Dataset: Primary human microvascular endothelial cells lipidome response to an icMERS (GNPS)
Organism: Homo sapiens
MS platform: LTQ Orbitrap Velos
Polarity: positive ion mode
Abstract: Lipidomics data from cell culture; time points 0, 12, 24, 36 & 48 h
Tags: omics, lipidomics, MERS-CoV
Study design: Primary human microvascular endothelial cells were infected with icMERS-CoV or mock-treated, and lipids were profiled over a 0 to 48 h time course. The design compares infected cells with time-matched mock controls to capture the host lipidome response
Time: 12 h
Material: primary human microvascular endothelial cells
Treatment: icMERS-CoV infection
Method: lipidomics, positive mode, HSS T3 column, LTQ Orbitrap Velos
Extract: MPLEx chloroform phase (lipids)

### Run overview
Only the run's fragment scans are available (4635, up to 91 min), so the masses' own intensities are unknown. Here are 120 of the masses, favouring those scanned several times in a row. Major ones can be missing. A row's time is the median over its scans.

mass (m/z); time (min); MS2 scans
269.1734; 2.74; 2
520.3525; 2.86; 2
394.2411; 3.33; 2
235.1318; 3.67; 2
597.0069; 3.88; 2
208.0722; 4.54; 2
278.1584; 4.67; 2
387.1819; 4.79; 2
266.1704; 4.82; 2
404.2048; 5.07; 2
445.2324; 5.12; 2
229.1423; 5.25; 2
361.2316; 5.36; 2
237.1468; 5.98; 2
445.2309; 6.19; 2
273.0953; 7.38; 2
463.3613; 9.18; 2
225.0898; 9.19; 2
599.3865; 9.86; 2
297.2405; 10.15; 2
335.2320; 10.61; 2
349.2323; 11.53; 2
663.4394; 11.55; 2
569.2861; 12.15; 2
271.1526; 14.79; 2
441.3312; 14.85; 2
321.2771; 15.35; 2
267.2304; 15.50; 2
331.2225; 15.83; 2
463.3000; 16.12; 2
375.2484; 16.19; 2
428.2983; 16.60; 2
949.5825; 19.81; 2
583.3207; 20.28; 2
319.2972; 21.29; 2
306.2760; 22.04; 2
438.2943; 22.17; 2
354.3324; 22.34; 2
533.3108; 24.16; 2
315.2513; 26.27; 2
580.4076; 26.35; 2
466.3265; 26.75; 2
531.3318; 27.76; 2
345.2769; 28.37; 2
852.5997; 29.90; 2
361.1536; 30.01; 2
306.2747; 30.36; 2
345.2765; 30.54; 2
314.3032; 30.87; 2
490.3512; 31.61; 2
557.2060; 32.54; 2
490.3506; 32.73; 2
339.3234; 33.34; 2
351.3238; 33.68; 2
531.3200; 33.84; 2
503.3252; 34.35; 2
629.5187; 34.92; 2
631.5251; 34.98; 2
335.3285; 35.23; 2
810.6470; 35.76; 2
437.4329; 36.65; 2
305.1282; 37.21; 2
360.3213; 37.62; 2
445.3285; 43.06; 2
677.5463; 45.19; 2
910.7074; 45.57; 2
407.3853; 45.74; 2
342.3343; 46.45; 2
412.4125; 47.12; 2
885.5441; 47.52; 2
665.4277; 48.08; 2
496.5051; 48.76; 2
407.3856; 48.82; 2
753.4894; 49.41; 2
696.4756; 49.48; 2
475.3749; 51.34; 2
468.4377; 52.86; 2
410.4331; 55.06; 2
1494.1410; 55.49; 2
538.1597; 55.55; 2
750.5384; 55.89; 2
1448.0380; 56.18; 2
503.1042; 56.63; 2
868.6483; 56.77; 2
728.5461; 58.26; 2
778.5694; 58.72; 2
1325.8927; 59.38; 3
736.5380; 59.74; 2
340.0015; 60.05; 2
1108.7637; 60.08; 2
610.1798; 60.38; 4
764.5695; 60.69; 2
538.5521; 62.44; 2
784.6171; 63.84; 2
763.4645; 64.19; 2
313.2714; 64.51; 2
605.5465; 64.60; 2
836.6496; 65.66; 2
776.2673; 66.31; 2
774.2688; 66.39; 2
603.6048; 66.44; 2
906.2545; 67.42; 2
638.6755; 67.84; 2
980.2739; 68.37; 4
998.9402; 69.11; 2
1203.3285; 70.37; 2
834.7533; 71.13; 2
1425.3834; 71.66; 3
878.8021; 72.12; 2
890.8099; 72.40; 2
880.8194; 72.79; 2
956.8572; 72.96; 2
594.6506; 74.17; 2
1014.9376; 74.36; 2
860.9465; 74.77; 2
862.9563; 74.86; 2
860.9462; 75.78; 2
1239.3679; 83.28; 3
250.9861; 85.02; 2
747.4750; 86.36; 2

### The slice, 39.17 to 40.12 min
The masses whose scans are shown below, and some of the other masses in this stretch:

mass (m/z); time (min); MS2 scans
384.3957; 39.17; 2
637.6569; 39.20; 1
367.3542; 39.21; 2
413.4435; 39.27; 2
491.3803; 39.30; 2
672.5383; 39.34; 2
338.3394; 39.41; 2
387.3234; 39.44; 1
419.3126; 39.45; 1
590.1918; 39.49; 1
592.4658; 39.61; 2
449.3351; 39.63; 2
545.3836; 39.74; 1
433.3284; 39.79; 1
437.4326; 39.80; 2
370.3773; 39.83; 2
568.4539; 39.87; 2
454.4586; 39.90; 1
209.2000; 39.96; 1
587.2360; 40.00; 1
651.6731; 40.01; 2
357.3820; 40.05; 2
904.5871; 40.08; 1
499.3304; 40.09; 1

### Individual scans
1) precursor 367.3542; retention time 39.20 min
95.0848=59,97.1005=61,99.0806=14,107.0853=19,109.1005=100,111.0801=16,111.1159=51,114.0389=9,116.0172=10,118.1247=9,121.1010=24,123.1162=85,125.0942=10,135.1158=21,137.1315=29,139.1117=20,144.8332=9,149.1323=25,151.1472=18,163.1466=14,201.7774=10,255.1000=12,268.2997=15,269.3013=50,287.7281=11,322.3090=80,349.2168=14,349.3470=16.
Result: Likely formula C24H46O2 ([M+H]+, ion C24H47O2+).
Peaks:
  95.0848 C7H11+
  97.1005 C7H13+
  99.0806 C6H11O+
  107.0853 C8H11+
  109.1005 C8H13+
  111.0801 C7H11O+
  111.1159 C8H15+
  121.1010 C9H13+
  123.1162 C9H15+
  135.1158 C10H15+
  137.1315 C10H17+
  139.1117 C9H15O+
  149.1323 C11H17+
  151.1472 C11H19+
  163.1466 C12H19+

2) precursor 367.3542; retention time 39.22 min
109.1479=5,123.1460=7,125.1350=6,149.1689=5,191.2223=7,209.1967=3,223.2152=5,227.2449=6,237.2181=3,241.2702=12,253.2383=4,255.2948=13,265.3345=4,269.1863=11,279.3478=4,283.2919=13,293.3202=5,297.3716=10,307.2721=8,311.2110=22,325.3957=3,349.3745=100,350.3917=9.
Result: Ion formula C24H47O2+; adduct and structure open. This scan alone may not settle the call. Much of the strong signal is not assigned to this ion.

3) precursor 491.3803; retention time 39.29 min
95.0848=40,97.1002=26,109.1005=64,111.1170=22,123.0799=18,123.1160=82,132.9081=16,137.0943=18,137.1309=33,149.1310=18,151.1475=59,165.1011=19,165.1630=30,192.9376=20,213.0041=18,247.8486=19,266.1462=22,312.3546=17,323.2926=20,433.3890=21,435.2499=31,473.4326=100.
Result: By mass alone: 165.1630 C12H21+, 151.1475 C11H19+, 123.1160 C9H15+, 123.0799 C8H11O+, 111.1170 C8H15+, 109.1005 C8H13+, 97.1002 C7H13+, 95.0848 C7H11+.

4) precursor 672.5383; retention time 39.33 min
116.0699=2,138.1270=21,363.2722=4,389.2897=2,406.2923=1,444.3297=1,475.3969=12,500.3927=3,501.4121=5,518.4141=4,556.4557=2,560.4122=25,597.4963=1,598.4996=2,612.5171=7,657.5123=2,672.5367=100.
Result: Formula candidates: C38H74NO8+, score 0.46. Neutral losses: C2H4O2 to 612.5171. By mass alone: 138.1270 C9H16N+, 116.0699 C5H10NO2+.

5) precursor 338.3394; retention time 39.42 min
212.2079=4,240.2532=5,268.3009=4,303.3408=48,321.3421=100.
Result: Ion formula C22H44NO+; adduct and structure open. This scan alone may not settle the call.

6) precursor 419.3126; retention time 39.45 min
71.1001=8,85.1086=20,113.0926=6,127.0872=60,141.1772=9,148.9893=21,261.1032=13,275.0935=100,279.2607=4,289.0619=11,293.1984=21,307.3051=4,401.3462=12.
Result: Ion formula C26H43O4+; adduct and structure open. This scan alone may not settle the call. Much of the strong signal is not assigned to this ion.

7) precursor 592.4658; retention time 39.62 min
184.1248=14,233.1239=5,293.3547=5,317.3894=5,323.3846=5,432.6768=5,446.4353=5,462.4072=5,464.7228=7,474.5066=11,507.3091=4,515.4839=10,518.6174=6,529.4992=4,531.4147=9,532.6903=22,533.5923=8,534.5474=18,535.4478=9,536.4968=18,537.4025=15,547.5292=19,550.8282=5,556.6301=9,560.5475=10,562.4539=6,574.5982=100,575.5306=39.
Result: Ion formula C32H67NO6P+; adduct and structure open. This scan alone may not settle the call.

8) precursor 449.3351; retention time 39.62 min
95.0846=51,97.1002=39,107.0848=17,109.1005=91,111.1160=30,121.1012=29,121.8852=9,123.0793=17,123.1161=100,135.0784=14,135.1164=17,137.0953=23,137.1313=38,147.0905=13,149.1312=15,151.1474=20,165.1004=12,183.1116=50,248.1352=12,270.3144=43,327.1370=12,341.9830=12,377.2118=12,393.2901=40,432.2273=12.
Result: Formula candidates: C26H45N2O4+, score 0.68. If right, neutral C26H44N2O4, [M+H]+. If C26H45N2O4+: fragments: 270.3144 C18H40N+, 183.1116 C9H15N2O2+, 151.1474 C11H19+, 149.1312 C11H17+, 147.0905 C9H11N2+, 137.1313 C10H17+, 137.0953 C9H13O+, 135.1164 C10H15+, 123.1161 C9H15+, 123.0793 C8H11O+, 121.1012 C9H13+, 111.1160 C8H15+, 109.1005 C8H13+, 107.0848 C8H11+, 97.1002 C7H13+, 95.0846 C7H11+.

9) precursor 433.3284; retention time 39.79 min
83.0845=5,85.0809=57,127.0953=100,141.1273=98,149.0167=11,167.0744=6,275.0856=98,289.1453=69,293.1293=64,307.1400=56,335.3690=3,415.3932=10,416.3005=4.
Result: Ion formula probably C27H45O4+. This scan alone may not settle the call. Much of the strong signal is not assigned to this ion.

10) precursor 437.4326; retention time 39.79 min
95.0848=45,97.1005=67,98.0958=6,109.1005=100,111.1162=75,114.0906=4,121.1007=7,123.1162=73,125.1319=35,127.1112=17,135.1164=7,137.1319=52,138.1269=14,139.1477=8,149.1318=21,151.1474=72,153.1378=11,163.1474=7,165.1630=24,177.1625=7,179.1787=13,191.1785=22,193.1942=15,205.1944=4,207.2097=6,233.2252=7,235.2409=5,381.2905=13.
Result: Likely formula C29H56O2 ([M+H]+, ion C29H57O2+).
Peaks:
  95.0848 C7H11+
  97.1005 C7H13+
  109.1005 C8H13+
  111.1162 C8H15+
  121.1007 C9H13+
  123.1162 C9H15+
  125.1319 C9H17+
  127.1112 C8H15O+
  135.1164 C10H15+
  137.1319 C10H17+
  139.1477 C10H19+
  149.1318 C11H17+
  151.1474 C11H19+
  163.1474 C12H19+
  165.1630 C12H21+
  177.1625 C13H21+
  179.1787 C13H23+
  191.1785 C14H23+
  193.1942 C14H25+
  205.1944 C15H25+
  207.2097 C15H27+
  233.2252 C17H29+
  235.2409 C17H31+

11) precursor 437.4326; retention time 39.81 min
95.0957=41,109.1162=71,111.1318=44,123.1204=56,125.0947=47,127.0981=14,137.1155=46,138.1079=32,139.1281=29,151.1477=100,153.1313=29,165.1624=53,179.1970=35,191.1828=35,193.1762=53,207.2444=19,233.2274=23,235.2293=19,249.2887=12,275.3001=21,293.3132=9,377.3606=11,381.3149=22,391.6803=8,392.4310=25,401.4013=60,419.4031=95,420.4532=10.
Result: Ion formula probably C29H57O2+. This scan alone may not settle the call. Much of the strong signal is not assigned to this ion.

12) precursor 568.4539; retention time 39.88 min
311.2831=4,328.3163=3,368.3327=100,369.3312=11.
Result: Ion formula C33H62NO6+; adduct and structure open. This scan alone may not settle the call. Much of the strong signal is not assigned to this ion.

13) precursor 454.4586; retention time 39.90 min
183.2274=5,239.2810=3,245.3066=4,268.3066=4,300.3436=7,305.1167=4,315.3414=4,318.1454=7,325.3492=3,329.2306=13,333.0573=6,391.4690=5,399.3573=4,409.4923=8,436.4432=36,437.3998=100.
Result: Ion formula probably C29H60NO2+. Much of the strong signal is not assigned to this ion.

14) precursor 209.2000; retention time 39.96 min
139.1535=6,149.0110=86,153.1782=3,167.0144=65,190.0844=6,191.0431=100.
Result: Ion formula C13H25N2+; adduct and structure open. This scan alone may not settle the call. Much of the strong signal is not assigned to this ion.

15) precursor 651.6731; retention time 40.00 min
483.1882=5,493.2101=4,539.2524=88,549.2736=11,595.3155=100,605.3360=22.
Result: Ion formula C42H87N2O2+; adduct and structure open. This scan alone may not settle the call. Much of the strong signal is not assigned to this ion.

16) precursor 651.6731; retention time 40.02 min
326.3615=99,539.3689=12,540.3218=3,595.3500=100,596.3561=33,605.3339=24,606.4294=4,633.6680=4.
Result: Ion formula C42H87N2O2+; adduct and structure open. This scan alone may not settle the call. Much of the strong signal is not assigned to this ion.

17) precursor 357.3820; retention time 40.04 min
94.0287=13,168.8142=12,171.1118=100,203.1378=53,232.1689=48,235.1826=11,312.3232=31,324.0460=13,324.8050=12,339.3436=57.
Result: By mass alone: 94.0287 C5H4NO+.

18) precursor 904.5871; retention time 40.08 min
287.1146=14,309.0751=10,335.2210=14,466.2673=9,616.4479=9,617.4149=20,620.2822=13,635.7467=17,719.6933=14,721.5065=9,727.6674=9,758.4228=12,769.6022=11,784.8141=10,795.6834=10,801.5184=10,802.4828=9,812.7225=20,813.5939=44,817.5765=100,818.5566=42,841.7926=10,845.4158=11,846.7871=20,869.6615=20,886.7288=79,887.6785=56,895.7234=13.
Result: Ion formula probably C47H87NO13P+.

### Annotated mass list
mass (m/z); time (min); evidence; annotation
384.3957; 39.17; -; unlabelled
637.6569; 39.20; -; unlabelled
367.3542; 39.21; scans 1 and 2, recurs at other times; probably C24H46O2 [M+H]+ (perhaps background, or a peak's tail)
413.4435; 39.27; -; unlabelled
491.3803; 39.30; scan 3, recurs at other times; unlabelled (perhaps background, or a peak's tail)
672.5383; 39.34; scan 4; unlabelled
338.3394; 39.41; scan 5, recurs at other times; probably C22H44NO+ (perhaps background, or a peak's tail)
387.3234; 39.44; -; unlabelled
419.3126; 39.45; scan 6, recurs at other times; probably C26H43O4+ (the spectrum may be mixed) (perhaps background, or a peak's tail)
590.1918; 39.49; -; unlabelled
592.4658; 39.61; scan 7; probably C32H67NO6P+
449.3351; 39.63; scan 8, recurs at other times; unlabelled (perhaps background, or a peak's tail)
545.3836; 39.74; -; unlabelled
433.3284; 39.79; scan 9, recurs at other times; tentatively C27H45O4+ (the spectrum may be mixed) (perhaps background, or a peak's tail)
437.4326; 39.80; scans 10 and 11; probably C29H56O2 [M+H]+
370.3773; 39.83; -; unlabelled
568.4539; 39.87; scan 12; probably C33H62NO6+ (the spectrum may be mixed)
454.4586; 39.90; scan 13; tentatively C29H60NO2+ (the spectrum may be mixed)
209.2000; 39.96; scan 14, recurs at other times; probably C13H25N2+ (the spectrum may be mixed) (perhaps background, or a peak's tail)
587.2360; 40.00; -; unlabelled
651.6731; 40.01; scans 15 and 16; probably C42H87N2O2+ (the spectrum may be mixed)
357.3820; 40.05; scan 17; unlabelled
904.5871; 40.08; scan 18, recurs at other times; tentatively C47H87NO13P+ (perhaps background, or a peak's tail)
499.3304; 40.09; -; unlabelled